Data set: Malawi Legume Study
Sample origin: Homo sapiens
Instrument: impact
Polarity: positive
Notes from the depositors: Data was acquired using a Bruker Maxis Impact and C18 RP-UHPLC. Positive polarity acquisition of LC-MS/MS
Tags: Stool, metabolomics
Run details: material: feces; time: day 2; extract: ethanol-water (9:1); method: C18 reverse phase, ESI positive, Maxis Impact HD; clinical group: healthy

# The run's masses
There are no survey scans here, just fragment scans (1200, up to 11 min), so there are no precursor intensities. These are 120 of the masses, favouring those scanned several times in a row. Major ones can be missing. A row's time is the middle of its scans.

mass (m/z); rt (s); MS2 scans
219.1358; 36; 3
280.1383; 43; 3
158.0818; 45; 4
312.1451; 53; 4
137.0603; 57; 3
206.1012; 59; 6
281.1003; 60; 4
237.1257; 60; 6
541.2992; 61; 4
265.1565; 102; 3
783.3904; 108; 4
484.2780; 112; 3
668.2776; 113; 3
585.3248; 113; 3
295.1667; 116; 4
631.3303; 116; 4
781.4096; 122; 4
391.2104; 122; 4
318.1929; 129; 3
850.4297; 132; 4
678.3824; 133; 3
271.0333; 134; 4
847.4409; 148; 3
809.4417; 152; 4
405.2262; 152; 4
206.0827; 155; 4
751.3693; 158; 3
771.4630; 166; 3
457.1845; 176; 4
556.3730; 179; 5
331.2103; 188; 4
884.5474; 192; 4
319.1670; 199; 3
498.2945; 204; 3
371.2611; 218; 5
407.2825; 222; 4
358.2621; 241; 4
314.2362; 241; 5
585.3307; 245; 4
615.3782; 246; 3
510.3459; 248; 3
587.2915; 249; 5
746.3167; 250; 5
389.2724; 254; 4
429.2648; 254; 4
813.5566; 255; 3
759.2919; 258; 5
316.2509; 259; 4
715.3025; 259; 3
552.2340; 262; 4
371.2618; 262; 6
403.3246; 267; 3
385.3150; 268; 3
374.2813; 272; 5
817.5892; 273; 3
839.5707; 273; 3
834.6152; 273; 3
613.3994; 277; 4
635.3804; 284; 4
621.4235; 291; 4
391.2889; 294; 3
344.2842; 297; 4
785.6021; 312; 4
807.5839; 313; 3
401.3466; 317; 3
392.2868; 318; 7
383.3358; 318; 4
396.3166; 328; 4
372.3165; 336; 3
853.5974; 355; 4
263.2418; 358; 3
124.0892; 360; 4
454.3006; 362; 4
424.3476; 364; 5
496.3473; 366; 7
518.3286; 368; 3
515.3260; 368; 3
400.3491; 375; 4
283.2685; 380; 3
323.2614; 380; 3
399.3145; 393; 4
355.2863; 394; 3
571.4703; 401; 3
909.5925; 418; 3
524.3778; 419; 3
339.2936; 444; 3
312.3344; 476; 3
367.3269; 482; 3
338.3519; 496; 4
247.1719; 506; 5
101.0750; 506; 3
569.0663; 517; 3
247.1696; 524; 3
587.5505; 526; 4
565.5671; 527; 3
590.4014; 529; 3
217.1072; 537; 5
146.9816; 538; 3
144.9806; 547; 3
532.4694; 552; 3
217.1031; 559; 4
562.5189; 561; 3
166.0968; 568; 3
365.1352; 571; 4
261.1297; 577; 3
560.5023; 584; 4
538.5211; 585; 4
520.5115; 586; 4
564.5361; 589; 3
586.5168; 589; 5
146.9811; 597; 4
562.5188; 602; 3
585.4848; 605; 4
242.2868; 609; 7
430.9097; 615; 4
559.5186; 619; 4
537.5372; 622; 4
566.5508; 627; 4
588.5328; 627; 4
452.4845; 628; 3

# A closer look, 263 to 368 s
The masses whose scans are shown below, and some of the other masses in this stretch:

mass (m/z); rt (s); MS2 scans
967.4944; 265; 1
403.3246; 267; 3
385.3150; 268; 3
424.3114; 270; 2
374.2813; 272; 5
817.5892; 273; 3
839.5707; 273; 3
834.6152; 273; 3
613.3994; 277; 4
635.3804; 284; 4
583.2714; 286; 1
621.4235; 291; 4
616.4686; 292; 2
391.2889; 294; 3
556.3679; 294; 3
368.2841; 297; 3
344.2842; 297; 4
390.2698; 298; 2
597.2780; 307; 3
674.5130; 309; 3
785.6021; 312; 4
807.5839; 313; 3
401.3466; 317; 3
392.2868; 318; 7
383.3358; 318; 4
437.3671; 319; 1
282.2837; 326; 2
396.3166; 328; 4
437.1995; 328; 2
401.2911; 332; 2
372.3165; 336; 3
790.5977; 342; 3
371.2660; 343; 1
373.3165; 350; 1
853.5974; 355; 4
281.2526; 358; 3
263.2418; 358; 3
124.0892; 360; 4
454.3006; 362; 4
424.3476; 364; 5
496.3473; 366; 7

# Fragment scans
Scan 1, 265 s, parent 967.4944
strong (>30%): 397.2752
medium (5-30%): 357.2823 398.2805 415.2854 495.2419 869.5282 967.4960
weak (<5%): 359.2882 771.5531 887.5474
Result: Composition C48H80NaO14S2+; not identified further. (p = 1.00).
Peak assignments: 967.4960 C48H80NaO14S2+ (precursor); 887.5474 C48H80NaO13+ (loss of OS2); 869.5282 C48H78NaO10S+ (loss of H2O4S); 771.5531 C45H80NaO6S+ (loss of C3O8S); 357.2823 C21H41O2S+

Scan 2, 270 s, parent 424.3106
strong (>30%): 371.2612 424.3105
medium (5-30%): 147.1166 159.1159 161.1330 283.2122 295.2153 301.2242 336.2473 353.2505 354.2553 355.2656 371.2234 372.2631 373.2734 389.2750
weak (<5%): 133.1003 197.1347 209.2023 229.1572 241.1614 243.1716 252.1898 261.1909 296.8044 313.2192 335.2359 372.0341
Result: Low-mass fragments fit 161.1330 C12H17+, 147.1166 C11H15+.

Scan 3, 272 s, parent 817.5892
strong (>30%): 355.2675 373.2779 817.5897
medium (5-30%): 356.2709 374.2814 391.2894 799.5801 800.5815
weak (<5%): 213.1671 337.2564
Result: Composition C48H81O10+; not identified further. A better scan would help confirm this. Some main peaks are unassigned, so the spectrum may be mixed.

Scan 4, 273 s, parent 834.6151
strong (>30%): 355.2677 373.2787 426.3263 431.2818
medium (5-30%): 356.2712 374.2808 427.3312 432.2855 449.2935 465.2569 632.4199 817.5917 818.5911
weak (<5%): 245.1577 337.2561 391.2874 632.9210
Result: Composition C48H84NO10+; not identified further. (p = 0.97).
Peak assignments: 632.4199 C36H58NO8+; 337.2561 C17H37O6+

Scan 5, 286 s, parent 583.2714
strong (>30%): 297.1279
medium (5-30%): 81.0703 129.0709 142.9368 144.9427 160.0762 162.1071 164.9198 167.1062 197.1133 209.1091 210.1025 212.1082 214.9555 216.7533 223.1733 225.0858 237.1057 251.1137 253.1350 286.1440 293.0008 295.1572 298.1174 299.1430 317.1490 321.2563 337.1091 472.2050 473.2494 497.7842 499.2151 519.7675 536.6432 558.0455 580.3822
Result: Low-mass fragments fit 129.0709 C10H9+, 81.0703 C6H9+.

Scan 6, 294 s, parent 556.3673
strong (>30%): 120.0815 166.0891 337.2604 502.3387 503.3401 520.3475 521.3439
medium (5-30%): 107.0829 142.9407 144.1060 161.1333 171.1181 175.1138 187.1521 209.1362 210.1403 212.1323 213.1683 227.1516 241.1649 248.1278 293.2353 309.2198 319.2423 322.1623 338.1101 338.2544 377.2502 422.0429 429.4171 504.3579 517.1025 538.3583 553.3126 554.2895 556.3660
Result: Tentative composition C33H50NO6+.

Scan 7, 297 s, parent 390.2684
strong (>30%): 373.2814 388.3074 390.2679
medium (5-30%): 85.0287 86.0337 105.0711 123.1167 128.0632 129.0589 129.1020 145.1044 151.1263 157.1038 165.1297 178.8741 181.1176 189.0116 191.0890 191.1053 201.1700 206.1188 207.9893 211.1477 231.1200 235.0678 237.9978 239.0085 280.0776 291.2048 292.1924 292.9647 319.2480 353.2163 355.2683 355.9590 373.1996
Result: Low-mass fragments fit 123.1167 C9H15+, 105.0711 C8H9+, 85.0287 C4H5O2+.

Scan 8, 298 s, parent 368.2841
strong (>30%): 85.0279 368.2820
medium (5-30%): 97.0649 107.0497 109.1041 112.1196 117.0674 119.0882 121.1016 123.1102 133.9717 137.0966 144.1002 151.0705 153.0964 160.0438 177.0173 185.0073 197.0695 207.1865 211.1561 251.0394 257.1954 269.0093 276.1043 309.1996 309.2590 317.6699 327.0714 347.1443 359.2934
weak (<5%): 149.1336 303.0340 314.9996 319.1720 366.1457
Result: Low-mass fragments fit 149.1336 C11H17+, 121.1016 C9H13+.

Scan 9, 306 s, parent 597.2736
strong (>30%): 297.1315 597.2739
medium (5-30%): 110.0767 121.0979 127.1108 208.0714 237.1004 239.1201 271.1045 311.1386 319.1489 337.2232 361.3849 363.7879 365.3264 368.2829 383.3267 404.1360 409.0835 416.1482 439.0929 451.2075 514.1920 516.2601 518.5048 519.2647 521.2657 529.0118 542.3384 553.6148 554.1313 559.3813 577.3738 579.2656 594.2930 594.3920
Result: Formula C29H34F2N8O4 ([M+H]+), rings plus double bonds: 16. No structure assigned.
Peak assignments: 597.2739 C29H35F2N8O4+ (precursor); 579.2656 C29H33F2N8O3+ (loss of H2O); 439.0929 C20H13F2N6O4+ (loss of C9H22N2); 404.1360 C21H18N5O4+ (loss of C8H17F2N3); 121.0979 C4H13N2O2+; 110.0767 C4H10F2N+

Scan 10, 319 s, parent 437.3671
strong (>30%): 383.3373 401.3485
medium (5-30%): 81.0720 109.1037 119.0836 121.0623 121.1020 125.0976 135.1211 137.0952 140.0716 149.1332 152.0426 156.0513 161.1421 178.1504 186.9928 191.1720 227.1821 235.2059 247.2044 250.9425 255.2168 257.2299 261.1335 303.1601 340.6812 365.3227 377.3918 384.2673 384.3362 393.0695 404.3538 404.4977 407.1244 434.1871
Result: Losses from the precursor: 3 H2O to 383.3373. Low-mass fragments fit 149.1332 C11H17+, 140.0716 C7H10NO2+, 121.1020 C9H13+.

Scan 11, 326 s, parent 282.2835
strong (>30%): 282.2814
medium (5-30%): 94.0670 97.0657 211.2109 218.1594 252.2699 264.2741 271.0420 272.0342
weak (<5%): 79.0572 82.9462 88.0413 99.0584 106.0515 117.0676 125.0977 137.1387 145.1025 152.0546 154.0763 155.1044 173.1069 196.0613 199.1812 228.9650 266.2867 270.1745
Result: Losses from the precursor: H2O to 264.2741.

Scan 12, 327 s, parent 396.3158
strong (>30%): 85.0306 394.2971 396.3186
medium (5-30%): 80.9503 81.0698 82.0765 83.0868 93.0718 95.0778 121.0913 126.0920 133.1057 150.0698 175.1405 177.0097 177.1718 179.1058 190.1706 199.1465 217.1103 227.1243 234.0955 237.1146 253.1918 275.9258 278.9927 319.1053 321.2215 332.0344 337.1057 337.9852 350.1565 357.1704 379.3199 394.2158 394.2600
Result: Low-mass fragments fit 83.0868 C6H11+, 81.0698 C6H9+.

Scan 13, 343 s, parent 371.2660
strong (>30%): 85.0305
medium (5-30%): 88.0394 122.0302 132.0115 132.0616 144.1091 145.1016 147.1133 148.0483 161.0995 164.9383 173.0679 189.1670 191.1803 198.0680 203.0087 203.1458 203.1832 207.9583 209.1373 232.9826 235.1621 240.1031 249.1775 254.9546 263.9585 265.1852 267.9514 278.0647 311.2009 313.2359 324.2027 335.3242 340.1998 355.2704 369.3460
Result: Low-mass fragments fit 145.1016 C11H13+, 88.0394 C3H6NO2+.

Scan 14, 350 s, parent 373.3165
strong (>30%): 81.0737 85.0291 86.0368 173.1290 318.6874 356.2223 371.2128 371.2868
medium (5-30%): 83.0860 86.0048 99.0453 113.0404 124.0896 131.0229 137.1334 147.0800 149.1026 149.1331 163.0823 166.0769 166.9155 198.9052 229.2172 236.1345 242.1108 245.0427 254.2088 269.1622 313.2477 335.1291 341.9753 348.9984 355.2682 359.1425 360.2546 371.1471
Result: Low-mass fragments fit 149.1331 C11H17+, 137.1334 C10H17+, 99.0453 C5H7O2+, 85.0291 C4H5O2+, 83.0860 C6H11+.

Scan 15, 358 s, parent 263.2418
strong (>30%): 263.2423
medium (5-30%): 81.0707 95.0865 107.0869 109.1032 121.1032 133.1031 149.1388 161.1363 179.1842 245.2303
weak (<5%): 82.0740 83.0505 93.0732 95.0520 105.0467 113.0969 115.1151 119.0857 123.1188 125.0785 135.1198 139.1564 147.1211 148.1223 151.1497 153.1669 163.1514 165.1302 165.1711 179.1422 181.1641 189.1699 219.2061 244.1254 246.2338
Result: Losses from the precursor: H2O to 245.2303. Low-mass fragments fit 149.1388 C5H17N4O+.

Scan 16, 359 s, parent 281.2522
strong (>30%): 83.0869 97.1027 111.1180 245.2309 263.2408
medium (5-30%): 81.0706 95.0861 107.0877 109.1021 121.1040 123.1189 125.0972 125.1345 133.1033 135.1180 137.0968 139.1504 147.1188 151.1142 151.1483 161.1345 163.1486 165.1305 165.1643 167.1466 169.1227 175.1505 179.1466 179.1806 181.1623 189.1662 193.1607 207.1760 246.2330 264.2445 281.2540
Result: Losses from the precursor: H2O to 263.2408, 2 H2O to 245.2309. Low-mass fragments fit 81.0706 C6H9+.

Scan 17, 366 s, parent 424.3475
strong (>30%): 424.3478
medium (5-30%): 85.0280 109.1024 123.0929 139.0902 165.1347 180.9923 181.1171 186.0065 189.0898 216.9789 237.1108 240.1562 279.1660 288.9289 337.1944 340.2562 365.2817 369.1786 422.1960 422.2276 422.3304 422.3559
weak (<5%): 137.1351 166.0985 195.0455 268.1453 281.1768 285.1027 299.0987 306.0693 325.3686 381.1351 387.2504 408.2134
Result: Low-mass fragments fit 123.0929 C7H11N2+, 109.1024 C8H13+.

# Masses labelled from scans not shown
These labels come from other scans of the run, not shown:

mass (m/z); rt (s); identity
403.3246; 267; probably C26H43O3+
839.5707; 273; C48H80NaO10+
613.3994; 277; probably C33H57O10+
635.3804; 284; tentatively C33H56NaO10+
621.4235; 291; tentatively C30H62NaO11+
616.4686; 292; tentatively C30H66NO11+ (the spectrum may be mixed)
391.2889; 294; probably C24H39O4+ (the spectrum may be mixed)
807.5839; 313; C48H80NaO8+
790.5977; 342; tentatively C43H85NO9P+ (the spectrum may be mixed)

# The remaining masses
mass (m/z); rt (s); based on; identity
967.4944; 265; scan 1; C48H80NaO14S2+
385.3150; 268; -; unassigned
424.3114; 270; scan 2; unassigned
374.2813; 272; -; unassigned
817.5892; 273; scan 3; probably C48H81O10+ (the spectrum may be mixed)
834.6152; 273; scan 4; C48H84NO10+
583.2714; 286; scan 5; unassigned
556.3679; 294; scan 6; tentatively C33H50NO6+
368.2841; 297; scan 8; unassigned
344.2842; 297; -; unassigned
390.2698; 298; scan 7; unassigned
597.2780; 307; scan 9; probably C29H34F2N8O4 [M+H]+
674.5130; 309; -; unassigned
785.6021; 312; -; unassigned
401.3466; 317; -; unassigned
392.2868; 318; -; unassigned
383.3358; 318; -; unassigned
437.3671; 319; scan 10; unassigned
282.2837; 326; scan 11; unassigned
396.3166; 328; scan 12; unassigned
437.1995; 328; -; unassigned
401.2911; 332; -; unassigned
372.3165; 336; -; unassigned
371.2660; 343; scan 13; unassigned
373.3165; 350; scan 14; unassigned
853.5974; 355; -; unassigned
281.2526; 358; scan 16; unassigned
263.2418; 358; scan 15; unassigned
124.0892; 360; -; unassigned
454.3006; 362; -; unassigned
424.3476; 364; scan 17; unassigned
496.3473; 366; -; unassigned